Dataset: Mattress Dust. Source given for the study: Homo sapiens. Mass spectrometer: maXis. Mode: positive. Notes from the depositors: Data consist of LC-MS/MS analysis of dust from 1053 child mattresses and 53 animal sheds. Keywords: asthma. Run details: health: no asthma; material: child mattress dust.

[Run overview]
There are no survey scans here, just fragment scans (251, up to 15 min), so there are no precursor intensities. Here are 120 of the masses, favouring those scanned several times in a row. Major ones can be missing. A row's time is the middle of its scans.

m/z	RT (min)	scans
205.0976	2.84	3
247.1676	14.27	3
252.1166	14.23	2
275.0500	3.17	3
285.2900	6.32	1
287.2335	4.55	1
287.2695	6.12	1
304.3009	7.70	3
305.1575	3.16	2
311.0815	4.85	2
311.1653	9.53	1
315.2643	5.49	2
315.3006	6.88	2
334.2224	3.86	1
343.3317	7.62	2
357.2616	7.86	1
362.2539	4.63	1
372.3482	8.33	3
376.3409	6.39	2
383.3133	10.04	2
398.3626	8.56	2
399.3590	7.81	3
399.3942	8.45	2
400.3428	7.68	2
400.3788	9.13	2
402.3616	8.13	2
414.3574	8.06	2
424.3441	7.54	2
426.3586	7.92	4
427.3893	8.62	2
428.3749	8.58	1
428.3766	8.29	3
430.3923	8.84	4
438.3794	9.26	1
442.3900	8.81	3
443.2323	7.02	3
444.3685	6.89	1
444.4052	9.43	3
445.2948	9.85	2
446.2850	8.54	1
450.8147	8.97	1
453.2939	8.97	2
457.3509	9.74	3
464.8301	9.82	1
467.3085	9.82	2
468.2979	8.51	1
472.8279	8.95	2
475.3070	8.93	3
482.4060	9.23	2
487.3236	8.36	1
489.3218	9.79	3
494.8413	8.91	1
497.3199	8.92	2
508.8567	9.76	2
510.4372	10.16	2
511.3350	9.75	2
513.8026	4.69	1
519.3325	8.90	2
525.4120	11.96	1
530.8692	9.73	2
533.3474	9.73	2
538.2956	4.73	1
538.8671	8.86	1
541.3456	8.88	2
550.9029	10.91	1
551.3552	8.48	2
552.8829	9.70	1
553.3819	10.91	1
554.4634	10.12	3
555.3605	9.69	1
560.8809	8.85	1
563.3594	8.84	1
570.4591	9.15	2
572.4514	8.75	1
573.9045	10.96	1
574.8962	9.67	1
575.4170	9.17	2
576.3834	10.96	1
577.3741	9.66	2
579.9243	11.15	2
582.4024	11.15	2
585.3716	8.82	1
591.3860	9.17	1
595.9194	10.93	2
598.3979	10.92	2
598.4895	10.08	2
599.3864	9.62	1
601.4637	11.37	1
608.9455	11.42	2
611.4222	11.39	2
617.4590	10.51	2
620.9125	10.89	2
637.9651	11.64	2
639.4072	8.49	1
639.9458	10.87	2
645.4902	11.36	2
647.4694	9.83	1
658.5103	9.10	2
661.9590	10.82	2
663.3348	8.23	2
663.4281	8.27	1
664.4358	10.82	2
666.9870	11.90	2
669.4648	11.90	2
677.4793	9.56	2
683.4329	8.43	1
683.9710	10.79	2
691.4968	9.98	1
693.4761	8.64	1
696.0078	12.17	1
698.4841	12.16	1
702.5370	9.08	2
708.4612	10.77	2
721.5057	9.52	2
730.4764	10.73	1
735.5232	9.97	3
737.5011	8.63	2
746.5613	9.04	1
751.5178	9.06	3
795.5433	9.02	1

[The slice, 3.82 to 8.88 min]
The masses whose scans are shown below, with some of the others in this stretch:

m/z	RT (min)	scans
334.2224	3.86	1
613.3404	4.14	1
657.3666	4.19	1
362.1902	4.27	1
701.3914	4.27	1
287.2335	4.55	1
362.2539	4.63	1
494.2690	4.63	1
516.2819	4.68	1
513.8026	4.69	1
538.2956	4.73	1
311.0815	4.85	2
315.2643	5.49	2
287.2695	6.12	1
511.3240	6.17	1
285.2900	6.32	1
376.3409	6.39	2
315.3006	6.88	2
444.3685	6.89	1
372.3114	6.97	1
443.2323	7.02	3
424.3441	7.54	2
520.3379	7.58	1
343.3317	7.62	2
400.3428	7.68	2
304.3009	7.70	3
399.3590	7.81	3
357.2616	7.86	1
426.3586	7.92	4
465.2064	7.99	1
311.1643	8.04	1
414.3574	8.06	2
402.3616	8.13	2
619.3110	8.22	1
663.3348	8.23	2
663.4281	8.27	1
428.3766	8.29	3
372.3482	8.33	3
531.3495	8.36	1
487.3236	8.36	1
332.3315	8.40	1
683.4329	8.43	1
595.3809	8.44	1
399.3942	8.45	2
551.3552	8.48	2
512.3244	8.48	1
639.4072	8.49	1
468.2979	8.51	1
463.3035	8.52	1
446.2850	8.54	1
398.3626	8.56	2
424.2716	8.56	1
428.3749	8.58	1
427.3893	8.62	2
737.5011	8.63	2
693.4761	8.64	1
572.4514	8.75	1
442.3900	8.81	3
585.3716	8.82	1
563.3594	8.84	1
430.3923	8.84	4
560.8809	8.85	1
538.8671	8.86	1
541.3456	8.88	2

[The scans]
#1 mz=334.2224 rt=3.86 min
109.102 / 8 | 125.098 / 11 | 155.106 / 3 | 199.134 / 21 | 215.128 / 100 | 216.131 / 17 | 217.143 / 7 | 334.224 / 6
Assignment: Tentative formulas, best first: C16H32NO6+, score 0.67. Under C16H32NO6+: assigned ions: 217.143 C11H21O4+, 215.128 C11H19O4+, 199.134 C11H19O3+, 125.098 C8H13O+, 109.102 C8H13+.

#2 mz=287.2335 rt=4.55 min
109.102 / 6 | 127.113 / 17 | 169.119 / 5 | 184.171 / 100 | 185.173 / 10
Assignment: Likely carboxymethyl-dimethyl-[3-(octanoylamino)propyl]azanium, CCCCCCCC(=O)NCCC[N+](C)(C)CC(=O)[O-] (C15H30N2O3, [M+H]+). (p = 0.82).
Structure candidates for C15H30N2O3 [M+H]+, most likely first: carboxymethyl-dimethyl-[3-(octanoylamino)propyl]azanium, CCCCCCCC(=O)NCCC[N+](C)(C)CC(=O)[O-] 0.82 | something else 0.18
Fragment ions: m/z 109.102 C8H13+ | m/z 127.113 C8H15O+ from *C(=O)CCCCCCC | m/z 184.171 C11H22NO+ from *CCCNC(=O)CCCCCCC

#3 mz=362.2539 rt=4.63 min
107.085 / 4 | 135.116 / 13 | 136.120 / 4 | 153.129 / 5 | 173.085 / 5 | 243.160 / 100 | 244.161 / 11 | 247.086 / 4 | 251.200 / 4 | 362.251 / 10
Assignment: Tentative composition C18H36NO6+. Another ion of the same compound would help confirm this. (p = 0.55).
Fragment ions: m/z 107.085 C8H11+ | m/z 135.116 C10H15+ | m/z 243.160 C13H23O4+ | m/z 251.200 C16H27O2+ | m/z 362.251 C18H36NO6+ precursor

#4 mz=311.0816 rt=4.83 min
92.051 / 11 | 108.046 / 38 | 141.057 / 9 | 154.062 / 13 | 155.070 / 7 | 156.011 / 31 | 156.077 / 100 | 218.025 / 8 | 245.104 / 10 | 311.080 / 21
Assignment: Likely Sulfadimethoxine, COc1cc(NS(=O)(=O)c2ccc(N)cc2)nc(OC)n1 (C12H14N4O4S, [M+H]+). (p = 0.78).
Structure candidates for C12H14N4O4S [M+H]+, most likely first: Sulfadimethoxine, COc1cc(NS(=O)(=O)c2ccc(N)cc2)nc(OC)n1 0.78 | sulphamoprine, COc1cc(OC)nc(NS(=O)(=O)c2ccc(N)cc2)n1 0.09 | Sulfadoxine, COc1ncnc(NS(=O)(=O)c2ccc(N)cc2)c1OC 0.05 | something else 0.08
Fragment ions: m/z 92.051 C6H6N+ from *c1ccc(N)cc1 | m/z 108.046 C6H6NO+ | m/z 154.062 C6H8N3O2+ from *Nc1cc(OC)nc(OC)n1 | m/z 155.070 C8H11O3+ | m/z 156.011 C6H6NO2S+ from *S(=O)(=O)c1ccc(N)cc1 | m/z 156.077 C6H10N3O2+ from *Nc1cc(OC)nc(OC)n1 | m/z 245.104 C12H13N4O2+ | m/z 311.080 C12H15N4O4S+ precursor

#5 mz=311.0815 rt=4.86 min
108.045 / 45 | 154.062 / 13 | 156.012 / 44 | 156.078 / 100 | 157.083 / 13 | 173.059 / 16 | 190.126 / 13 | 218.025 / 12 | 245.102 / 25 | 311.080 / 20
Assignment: Likely Sulfadimethoxine, COc1cc(NS(=O)(=O)c2ccc(N)cc2)nc(OC)n1 (C12H14N4O4S, [M+H]+). (p = 0.78).
Structure candidates for C12H14N4O4S [M+H]+, most likely first: Sulfadimethoxine, COc1cc(NS(=O)(=O)c2ccc(N)cc2)nc(OC)n1 0.78 | sulphamoprine, COc1cc(OC)nc(NS(=O)(=O)c2ccc(N)cc2)n1 0.09 | Sulfadoxine, COc1ncnc(NS(=O)(=O)c2ccc(N)cc2)c1OC 0.05 | something else 0.08
Fragment ions: m/z 108.045 C6H6NO+ | m/z 154.062 C6H8N3O2+ from *Nc1cc(OC)nc(OC)n1 | m/z 156.012 C6H6NO2S+ from *S(=O)(=O)c1ccc(N)cc1 | m/z 156.078 C6H10N3O2+ from *Nc1cc(OC)nc(OC)n1 | m/z 245.102 C12H13N4O2+ | m/z 311.080 C12H15N4O4S+ precursor

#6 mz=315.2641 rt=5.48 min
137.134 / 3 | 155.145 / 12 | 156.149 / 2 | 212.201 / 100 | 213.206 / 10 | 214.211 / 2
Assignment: Tentatively 2-[3-(decanoylamino)propyl-dimethylazaniumyl]acetate, CCCCCCCCCC(=O)NCCC[N+](C)(C)CC(=O)[O-] (C17H34N2O3, [M+H]+). (p = 0.54).
Structure candidates for C17H34N2O3 [M+H]+, most likely first: 2-[3-(decanoylamino)propyl-dimethylazaniumyl]acetate, CCCCCCCCCC(=O)NCCC[N+](C)(C)CC(=O)[O-] 0.54 | something else 0.46
Fragment ions: m/z 155.145 C10H19O+ | m/z 212.201 C13H26NO+

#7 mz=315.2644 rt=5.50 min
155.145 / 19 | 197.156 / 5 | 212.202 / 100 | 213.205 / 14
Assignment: Tentatively carboxymethyl-[3-(decanoylamino)propyl]-dimethylazanium, CCCCCCCCCC(=O)NCCC[N+](C)(C)CC(=O)O (C17H34N2O3, [M+H]+). (p = 0.56).
Structure candidates for C17H35N2O3 [M+H]+, most likely first: carboxymethyl-[3-(decanoylamino)propyl]-dimethylazanium, CCCCCCCCCC(=O)NCCC[N+](C)(C)CC(=O)O 0.56 | something else 0.44
Fragment ions: m/z 155.145 C10H19O+ | m/z 212.202 C13H26NO+

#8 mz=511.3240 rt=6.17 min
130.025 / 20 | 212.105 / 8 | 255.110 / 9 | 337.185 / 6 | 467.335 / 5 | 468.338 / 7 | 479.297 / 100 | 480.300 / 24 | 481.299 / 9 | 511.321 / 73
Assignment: Tentative composition C26H48NaO8+. (p = 0.87).
Structure candidates for C26H48O8 [M+Na]+, most likely first: COC1C(C)C(CC(=O)O)OC(O)(C(C)CC(C)C(O)C(C)(O)C(O)C(C)C=C(C)C)C1(C)C 0.10 | something else 0.90
Fragment ions: m/z 255.110 C9H19O8+ | m/z 337.185 C15H29O8+ | m/z 467.335 C25H48NaO6+ | m/z 479.297 C25H44NaO7+ | m/z 511.321 C26H48NaO8+ precursor

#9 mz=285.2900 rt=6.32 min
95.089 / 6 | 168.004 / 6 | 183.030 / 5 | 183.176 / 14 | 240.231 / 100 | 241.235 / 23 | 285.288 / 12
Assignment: Likely N-[3-(Dimethylamino)propyl]dodecanamide, CCCCCCCCCCCC(=O)NCCCN(C)C or a close isomer (C17H36N2O, [M+H]+). (p = 0.89). Class: Fatty Acyls.
Fragment ions: m/z 183.176 C12H23O+ | m/z 240.231 C15H30NO+ | m/z 285.288 C17H37N2O+ precursor

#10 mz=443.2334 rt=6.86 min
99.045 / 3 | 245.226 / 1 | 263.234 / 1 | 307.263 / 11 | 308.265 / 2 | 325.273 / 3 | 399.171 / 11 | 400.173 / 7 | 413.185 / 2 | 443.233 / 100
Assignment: The ion is C28H31N2O3+. (p = 1.00).
Fragment ions: m/z 99.045 C5H7O2+ | m/z 399.171 C25H23N2O3+ | m/z 413.185 C26H25N2O3+ | m/z 443.233 C28H31N2O3+ precursor

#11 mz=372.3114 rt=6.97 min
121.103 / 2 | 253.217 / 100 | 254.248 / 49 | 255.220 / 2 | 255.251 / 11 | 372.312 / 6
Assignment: Tentative composition C21H42NO4+. (p = 0.64).
Structure candidates for C21H42NO4 [M]+, most likely first: CCCCCCCCCCCC(CC(=O)OCC[N+](C)(C)C)OC(C)=O (in silico) 0.11 | something else 0.89
Fragment ions: m/z 253.217 C16H29O2+ | m/z 254.248 C16H32NO+ | m/z 372.312 C21H42NO4+ precursor

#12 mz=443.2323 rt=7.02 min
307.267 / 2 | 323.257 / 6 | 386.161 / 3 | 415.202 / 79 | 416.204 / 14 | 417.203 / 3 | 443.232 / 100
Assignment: Tentative composition C28H31N2O3+. (p = 0.85). Class: Benzopyrans.
Fragment ions: m/z 415.202 C26H27N2O3+ | m/z 443.232 C28H31N2O3+ precursor

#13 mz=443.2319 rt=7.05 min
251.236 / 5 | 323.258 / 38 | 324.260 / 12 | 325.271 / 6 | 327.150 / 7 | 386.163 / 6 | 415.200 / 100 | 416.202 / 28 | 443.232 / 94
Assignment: Tentative composition C28H31N2O3+. This scan alone may not settle the call. (p = 0.83).
Fragment ions: m/z 327.150 C22H19N2O+ | m/z 415.200 C26H27N2O3+ | m/z 443.232 C28H31N2O3+ precursor

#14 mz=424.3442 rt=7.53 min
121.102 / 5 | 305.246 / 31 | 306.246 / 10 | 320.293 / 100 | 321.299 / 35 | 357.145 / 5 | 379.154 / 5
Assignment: Tentative composition C25H46NO4+. This scan alone may not settle the call. (p = 0.67).
Fragment ions: m/z 121.102 C9H13+ | m/z 305.246 C20H33O2+ | m/z 320.293 C21H38NO+

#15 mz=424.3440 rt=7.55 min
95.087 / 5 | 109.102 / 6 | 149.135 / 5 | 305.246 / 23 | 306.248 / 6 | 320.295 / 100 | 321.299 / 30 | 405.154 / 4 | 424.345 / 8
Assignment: Tentative composition C25H46NO4+. This scan alone may not settle the call. (p = 0.65).
Fragment ions: m/z 109.102 C8H13+ | m/z 305.246 C20H33O2+ | m/z 320.295 C21H38NO+ | m/z 424.345 C25H46NO4+ precursor

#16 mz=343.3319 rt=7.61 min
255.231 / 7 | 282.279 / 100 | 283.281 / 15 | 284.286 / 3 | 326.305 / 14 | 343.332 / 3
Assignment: Likely formula C20H42N2O2 ([M+H]+, ion C20H43N2O2+). (p = 0.99).
Fragment ions: m/z 255.231 C16H31O2+ | m/z 282.279 C18H36NO+ | m/z 326.305 C20H40NO2+ | m/z 343.332 C20H43N2O2+ precursor

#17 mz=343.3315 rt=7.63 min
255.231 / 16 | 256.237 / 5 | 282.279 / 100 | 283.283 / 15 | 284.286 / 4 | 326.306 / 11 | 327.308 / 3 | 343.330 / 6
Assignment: Likely formula C20H42N2O2 ([M+H]+, ion C20H43N2O2+). (p = 0.99).
Fragment ions: m/z 255.231 C16H31O2+ | m/z 282.279 C18H36NO+ | m/z 326.306 C20H40NO2+ | m/z 343.330 C20H43N2O2+ precursor

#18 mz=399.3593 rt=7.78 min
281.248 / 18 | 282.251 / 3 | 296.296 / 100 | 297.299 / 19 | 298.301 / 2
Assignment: Likely pendecamaine, CCCCCCCCCCCCCCCC(=O)NCCC[N+](C)(C)CC(=O)[O-] or a close isomer (C23H46N2O3, [M+H]+). (p = 0.80). Class: Carboxylic acids and derivatives.
Fragment ions: m/z 281.248 C18H33O2+ | m/z 296.296 C19H38NO+

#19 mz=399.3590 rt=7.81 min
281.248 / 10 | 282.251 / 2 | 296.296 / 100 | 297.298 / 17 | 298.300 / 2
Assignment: Likely pendecamaine, CCCCCCCCCCCCCCCC(=O)NCCC[N+](C)(C)CC(=O)[O-] or a close isomer (C23H46N2O3, [M+H]+). (p = 0.80).
Fragment ions: m/z 281.248 C18H33O2+ | m/z 296.296 C19H38NO+

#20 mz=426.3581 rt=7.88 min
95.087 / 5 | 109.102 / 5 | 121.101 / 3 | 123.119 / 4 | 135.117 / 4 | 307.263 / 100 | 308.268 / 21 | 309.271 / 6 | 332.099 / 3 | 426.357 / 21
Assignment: Tentative formulas, best first: C25H48NO4+, score 0.75. The first would be C25H47NO4 as [M+H]+. Under C25H48NO4+: fragments: 307.263 C20H35O2+, 109.102 C8H13+, 95.087 C7H11+.

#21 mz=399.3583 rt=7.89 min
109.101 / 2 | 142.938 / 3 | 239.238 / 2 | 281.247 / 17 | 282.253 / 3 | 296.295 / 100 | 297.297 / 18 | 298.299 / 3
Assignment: Likely pendecamaine, CCCCCCCCCCCCCCCC(=O)NCCC[N+](C)(C)CC(=O)[O-] or a close isomer (C23H46N2O3, [M+H]+). (p = 0.80). Class: Carboxylic acids and derivatives.
Fragment ions: m/z 281.247 C18H33O2+ | m/z 296.295 C19H38NO+

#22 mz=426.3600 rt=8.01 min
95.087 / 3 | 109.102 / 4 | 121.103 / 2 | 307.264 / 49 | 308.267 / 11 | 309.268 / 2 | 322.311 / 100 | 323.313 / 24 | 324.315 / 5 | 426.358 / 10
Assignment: Tentative formulas, best first: C25H48NO4+, score 0.39.

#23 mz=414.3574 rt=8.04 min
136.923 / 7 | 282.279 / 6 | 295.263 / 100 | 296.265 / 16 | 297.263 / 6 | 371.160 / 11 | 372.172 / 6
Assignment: Tentative composition C24H48NO4+. (p = 0.78).
Structure candidates for C24H48NO4 [M]+, most likely first: 2-(3-acetyloxyheptadecanoyloxy)ethyl-trimethylazanium, CCCCCCCCCCCCCCC(CC(=O)OCC[N+](C)(C)C)OC(C)=O 0.12 | something else 0.88
Fragment ions: m/z 282.279 C18H36NO+ | m/z 295.263 C19H35O2+

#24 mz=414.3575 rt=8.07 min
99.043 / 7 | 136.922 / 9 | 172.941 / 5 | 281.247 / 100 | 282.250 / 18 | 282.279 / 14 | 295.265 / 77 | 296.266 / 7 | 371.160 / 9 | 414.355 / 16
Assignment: Tentative composition C24H48NO4+. (p = 0.66).
Structure candidates for C24H48NO4 [M]+, most likely first: 2-(3-acetyloxyheptadecanoyloxy)ethyl-trimethylazanium, CCCCCCCCCCCCCCC(CC(=O)OCC[N+](C)(C)C)OC(C)=O 0.13 | CCCCCCCCCCCCCC(CC(=O)OCC[N+](C)(C)C)OC(=O)CC 0.05 | something else 0.82
Fragment ions: m/z 99.043 C5H7O2+ | m/z 281.247 C18H33O2+ | m/z 282.279 C18H36NO+ | m/z 295.265 C19H35O2+ | m/z 414.355 C24H48NO4+ precursor

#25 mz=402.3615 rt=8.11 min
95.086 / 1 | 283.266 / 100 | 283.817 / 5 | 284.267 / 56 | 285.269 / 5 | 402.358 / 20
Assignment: Tentative composition C23H48NO4+. (p = 0.63).
Structure candidates for C23H48NO4 [M]+, most likely first: 2-hexadecanoyloxyethyl-bis(2-hydroxyethyl)-methylazanium, CCCCCCCCCCCCCCCC(=O)OCC[N+](C)(CCO)CCO 0.47 | something else 0.53
Fragment ions: m/z 283.266 C18H35O2+ | m/z 402.358 C23H48NO4+ precursor

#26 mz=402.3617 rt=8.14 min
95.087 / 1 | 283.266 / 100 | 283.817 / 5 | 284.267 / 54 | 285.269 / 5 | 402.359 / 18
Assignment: Tentative composition C23H48NO4+. (p = 0.63).
Structure candidates for C23H48NO4 [M]+, most likely first: 2-hexadecanoyloxyethyl-bis(2-hydroxyethyl)-methylazanium, CCCCCCCCCCCCCCCC(=O)OCC[N+](C)(CCO)CCO 0.47 | something else 0.53
Fragment ions: m/z 283.266 C18H35O2+ | m/z 402.359 C23H48NO4+ precursor

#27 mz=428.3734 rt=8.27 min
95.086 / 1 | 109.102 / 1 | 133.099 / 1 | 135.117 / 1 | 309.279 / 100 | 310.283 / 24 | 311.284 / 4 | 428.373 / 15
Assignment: Tentatively CCCCCCCCC=CCCCCCCCC(=O)OCC[N+](C)(CCO)CCO or a related isomer (C25H50NO4, [M]+). (p = 0.59).
Fragment ions: m/z 309.279 C20H37O2+ | m/z 428.373 C25H50NO4+ precursor

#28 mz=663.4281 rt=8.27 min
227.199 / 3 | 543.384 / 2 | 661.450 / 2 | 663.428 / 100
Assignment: Tentatively CCCCCCCCCCCC(=O)OCCOCCOCCOCCOCCOCCOCCOCCOCCOCCO or a related isomer (C32H64O12, [M+Na]+). This scan alone may not settle the call. (p = 0.56).
Fragment ions: m/z 227.199 C14H27O2+ | m/z 663.428 C32H64NaO12+ precursor

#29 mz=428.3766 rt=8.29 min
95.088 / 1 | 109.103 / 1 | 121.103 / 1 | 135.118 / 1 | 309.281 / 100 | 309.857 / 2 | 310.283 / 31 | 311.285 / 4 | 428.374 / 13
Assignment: Tentatively CCCCCCCCC=CCCCCCCCC(=O)OCC[N+](C)(CCO)CCO or a related isomer (C25H50NO4, [M]+). (p = 0.59).
Fragment ions: m/z 309.281 C20H37O2+ | m/z 428.374 C25H50NO4+ precursor

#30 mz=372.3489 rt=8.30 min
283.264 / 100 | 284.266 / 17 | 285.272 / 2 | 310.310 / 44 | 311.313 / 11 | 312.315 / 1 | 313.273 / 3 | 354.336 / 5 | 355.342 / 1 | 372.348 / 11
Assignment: Likely formula C22H45NO3 ([M+H]+, ion C22H46NO3+). (p = 0.82).
Structure candidates for C22H46NO3 [M]+, most likely first: 2-hexadecanoyloxyethyl-(2-hydroxyethyl)-dimethylazanium, CCCCCCCCCCCCCCCC(=O)OCC[N+](C)(C)CCO 0.11 | something else 0.89
Fragment ions: m/z 283.264 C18H35O2+ | m/z 310.310 C20H40NO+ | m/z 354.336 C22H44NO2+ | m/z 372.348 C22H46NO3+ precursor

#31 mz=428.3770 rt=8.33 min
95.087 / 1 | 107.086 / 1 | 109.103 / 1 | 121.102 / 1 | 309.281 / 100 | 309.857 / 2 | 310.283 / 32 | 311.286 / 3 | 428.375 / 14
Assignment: Tentatively CCCCCCCCC=CCCCCCCCC(=O)OCC[N+](C)(CCO)CCO or a related isomer (C25H50NO4, [M]+). (p = 0.59).
Fragment ions: m/z 309.281 C20H37O2+ | m/z 428.375 C25H50NO4+ precursor

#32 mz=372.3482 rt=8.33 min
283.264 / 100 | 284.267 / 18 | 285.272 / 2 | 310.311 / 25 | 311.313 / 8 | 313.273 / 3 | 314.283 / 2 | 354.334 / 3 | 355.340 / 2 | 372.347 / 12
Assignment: Likely formula C22H45NO3 ([M+H]+, ion C22H46NO3+). (p = 0.82).
Structure candidates for C22H46NO3 [M]+, most likely first: 2-hexadecanoyloxyethyl-(2-hydroxyethyl)-dimethylazanium, CCCCCCCCCCCCCCCC(=O)OCC[N+](C)(C)CCO 0.11 | something else 0.89
Fragment ions: m/z 283.264 C18H35O2+ | m/z 310.311 C20H40NO+ | m/z 372.347 C22H46NO3+ precursor

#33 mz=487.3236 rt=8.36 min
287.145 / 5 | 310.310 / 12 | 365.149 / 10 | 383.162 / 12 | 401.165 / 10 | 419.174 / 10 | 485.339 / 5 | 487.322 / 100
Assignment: Tentative composition C24H48NaO8+. This scan alone may not settle the call.

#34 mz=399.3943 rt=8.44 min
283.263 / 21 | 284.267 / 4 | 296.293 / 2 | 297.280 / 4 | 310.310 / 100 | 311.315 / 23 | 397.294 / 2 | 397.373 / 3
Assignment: Likely formula C24H51N2O2 ([M]+, ion C24H51N2O2+). (p = 0.81). Class: Fatty Acyls.
Structure candidates, most likely first: 2-hydroxyethyl-dimethyl-[2-(octadecanoylamino)ethyl]azanium, CCCCCCCCCCCCCCCCCC(=O)NCC[N+](C)(C)CCO as [M]+ 0.12 | CCCCCCCCCCCCCCCCC(=O)NCCC[N+](C)(C)CCO as [M]+ 0.11 | N-[2-[ethyl(2-hydroxyethyl)amino]ethyl]octadecanamide, CCCCCCCCCCCCCCCCCC(=O)NCCN(CC)CCO as [M+H]+ 0.03 | something else 0.74
Fragment ions: m/z 283.263 C18H35O2+ | m/z 297.280 C19H37O2+ | m/z 310.310 C20H40NO+

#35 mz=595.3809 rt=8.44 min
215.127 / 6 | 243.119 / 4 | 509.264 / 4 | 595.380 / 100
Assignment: Tentative composition C33H55O9+. This scan alone may not settle the call. (p = 0.90).
Structure candidates for C33H54O9 [M+H]+, most likely first: CC(C)CCC(O)C(C)C1C(OC2OC(CO)C(O)C(O)C2O)CC2C3CC=C4CC(O)CCC4(C)C3CC(=O)C21C 0.30 | something else 0.70
Fragment ions: m/z 215.127 C11H19O4+ | m/z 243.119 C19H15+ | m/z 595.380 C33H55O9+ precursor

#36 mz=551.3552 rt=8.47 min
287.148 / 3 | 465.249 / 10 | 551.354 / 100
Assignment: Likely formula C29H52O8 ([M+Na]+, ion C29H52NaO8+). (p = 0.91). Class: Benzene and substituted derivatives. This scan alone may not settle the call.
Structure candidates for C29H52O8 [M+Na]+, most likely first: CCCCCCC(C)(C)c1ccc(OCCOCCOCCOCCOCCOCCOCCO)cc1 0.43 | CCC(C)(C)CC(C)(C)c1ccc(OCCOCCOCCOCCOCCOCCOCCO)cc1 (in silico) 0.03 | something else 0.54
Fragment ions: m/z 465.249 C23H38NaO8+ | m/z 551.354 C29H52NaO8+ precursor

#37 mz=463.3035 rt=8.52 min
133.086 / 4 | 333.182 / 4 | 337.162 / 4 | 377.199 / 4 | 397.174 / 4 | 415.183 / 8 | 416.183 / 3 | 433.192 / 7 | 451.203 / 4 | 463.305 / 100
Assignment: Tentative composition C25H44NaO6+. Another ion of the same compound would help confirm this.

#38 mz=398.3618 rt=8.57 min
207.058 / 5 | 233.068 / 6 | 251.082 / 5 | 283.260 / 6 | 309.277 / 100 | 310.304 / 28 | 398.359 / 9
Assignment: Tentatively CCCCCCCCC=CCCCCCCCC(=O)OCC[N+](C)(C)CCO or a related isomer (C24H48NO3, [M]+). (p = 0.52). Class: Fatty Acyls.
Fragment ions: m/z 283.260 C18H35O2+ | m/z 309.277 C20H37O2+ | m/z 398.359 C24H48NO3+ precursor

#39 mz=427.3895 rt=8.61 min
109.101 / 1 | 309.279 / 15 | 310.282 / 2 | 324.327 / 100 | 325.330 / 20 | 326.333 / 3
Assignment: Tentatively carboxymethyl-dimethyl-[3-(octadecanoylamino)propyl]azanium, CCCCCCCCCCCCCCCCCC(=O)NCCC[N+](C)(C)CC(=O)[O-] or a related isomer (C25H50N2O3, [M+H]+). (p = 0.68).
Fragment ions: m/z 309.279 C20H37O2+ | m/z 324.327 C21H42NO+

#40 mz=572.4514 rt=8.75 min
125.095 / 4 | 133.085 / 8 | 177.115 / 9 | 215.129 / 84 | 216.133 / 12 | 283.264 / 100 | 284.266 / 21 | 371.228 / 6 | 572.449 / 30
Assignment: Tentative composition C32H62NO7+. (p = 0.67).
Structure candidates for C32H62NO7 [M]+, most likely first: CCCCCCCCCCCCCCCC(=O)OCC[N+](C)(CCO)CCOC(=O)CCCCCCCC(=O)O (in silico) 0.14 | something else 0.86
Fragment ions: m/z 125.095 C8H13O+ | m/z 215.129 C11H19O4+ | m/z 283.264 C18H35O2+ | m/z 572.449 C32H62NO7+ precursor

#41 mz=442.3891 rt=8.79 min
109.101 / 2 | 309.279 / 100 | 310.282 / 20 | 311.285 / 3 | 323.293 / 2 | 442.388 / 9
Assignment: Tentative composition C26H52NO4+. This scan alone may not settle the call. (p = 0.87).
Fragment ions: m/z 309.279 C20H37O2+ | m/z 442.388 C26H52NO4+ precursor

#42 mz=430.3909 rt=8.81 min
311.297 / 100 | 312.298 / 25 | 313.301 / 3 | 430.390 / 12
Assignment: Tentatively bis(2-hydroxyethyl)-methyl-(2-octadecanoyloxyethyl)azanium, CCCCCCCCCCCCCCCCCC(=O)OCC[N+](C)(CCO)CCO or a related isomer (C25H52NO4, [M]+). (p = 0.62).
Fragment ions: m/z 311.297 C20H39O2+ | m/z 430.390 C25H52NO4+ precursor

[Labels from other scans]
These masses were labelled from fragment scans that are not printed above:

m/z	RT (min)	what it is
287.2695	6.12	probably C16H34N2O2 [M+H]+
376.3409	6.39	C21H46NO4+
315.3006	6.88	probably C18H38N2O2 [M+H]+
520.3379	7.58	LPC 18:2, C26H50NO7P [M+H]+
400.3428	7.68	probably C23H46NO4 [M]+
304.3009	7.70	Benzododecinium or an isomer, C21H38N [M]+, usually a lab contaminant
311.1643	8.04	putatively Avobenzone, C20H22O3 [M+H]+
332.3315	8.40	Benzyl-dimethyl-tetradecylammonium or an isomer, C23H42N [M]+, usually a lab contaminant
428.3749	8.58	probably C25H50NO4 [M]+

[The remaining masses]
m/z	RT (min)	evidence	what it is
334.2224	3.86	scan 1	not assigned
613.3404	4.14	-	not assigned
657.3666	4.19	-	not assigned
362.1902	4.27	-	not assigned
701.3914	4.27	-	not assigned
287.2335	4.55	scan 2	likely carboxymethyl-dimethyl-[3-(octanoylamino)propyl]azanium, C15H30N2O3 [M+H]+, usually a lab contaminant
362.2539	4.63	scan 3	tentatively C18H36NO6+
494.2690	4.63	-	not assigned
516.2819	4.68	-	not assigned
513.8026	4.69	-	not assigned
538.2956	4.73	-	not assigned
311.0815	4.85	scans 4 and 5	likely Sulfadimethoxine, C12H14N4O4S [M+H]+, often an added standard
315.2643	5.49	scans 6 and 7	tentatively 2-[3-(decanoylamino)propyl-dimethylazaniumyl]acetate, C17H34N2O3 [M+H]+, usually a lab contaminant
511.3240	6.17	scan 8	tentatively C26H48NaO8+
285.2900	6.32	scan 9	likely N-[3-(Dimethylamino)propyl]dodecanamide or an isomer, C17H36N2O [M+H]+, usually a lab contaminant
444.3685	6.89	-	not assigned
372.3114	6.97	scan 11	tentatively C21H42NO4+
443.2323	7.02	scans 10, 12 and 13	C28H31N2O3+
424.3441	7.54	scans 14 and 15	tentatively C25H46NO4+
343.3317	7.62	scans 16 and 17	probably C20H42N2O2 [M+H]+
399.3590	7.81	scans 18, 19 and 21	likely pendecamaine or an isomer, C23H46N2O3 [M+H]+, usually a lab contaminant
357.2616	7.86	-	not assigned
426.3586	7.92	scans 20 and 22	not assigned
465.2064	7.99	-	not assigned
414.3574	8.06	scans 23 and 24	tentatively C24H48NO4+
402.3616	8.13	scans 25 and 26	tentatively C23H48NO4+
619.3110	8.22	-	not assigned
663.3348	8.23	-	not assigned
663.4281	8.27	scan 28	tentatively CCCCCCCCCCCC(=O)OCCOCCOCCOCCOCCOCCOCCOCCOCCOCCO or an isomer, C32H64O12 [M+Na]+, usually a lab contaminant
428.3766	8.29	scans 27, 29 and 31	tentatively CCCCCCCCC=CCCCCCCCC(=O)OCC[N+](C)(CCO)CCO or an isomer, C25H50NO4 [M]+, usually a lab contaminant
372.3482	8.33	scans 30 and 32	probably C22H45NO3 [M+H]+
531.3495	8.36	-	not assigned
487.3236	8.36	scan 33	tentatively C24H48NaO8+
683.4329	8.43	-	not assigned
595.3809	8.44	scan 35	tentatively C33H55O9+
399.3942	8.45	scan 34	probably C24H51N2O2 [M]+
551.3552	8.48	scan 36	probably C29H52O8 [M+Na]+
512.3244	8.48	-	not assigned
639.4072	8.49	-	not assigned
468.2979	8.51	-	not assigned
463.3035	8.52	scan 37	tentatively C25H44NaO6+
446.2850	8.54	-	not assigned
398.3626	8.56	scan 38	tentatively CCCCCCCCC=CCCCCCCCC(=O)OCC[N+](C)(C)CCO or an isomer, C24H48NO3 [M]+, usually a lab contaminant
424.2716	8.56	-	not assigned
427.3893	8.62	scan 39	tentatively carboxymethyl-dimethyl-[3-(octadecanoylamino)propyl]azanium or an isomer, C25H50N2O3 [M+H]+, usually a lab contaminant
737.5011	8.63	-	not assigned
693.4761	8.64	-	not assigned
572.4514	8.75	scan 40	tentatively C32H62NO7+
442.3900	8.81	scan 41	tentatively C26H52NO4+
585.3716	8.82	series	likely a PEG-type polymer or detergent, in a series with steps of C2H4O
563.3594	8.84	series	likely a PEG-type polymer or detergent, in a series with steps of C2H4O
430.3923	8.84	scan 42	tentatively bis(2-hydroxyethyl)-methyl-(2-octadecanoyloxyethyl)azanium or an isomer, C25H52NO4 [M]+, usually a lab contaminant
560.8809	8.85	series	likely a PEG-type polymer or detergent, in a series with steps of C2H4O
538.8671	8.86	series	likely a PEG-type polymer or detergent, in a series with steps of C2H4O
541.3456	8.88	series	likely a PEG-type polymer or detergent, in a series with steps of C2H4O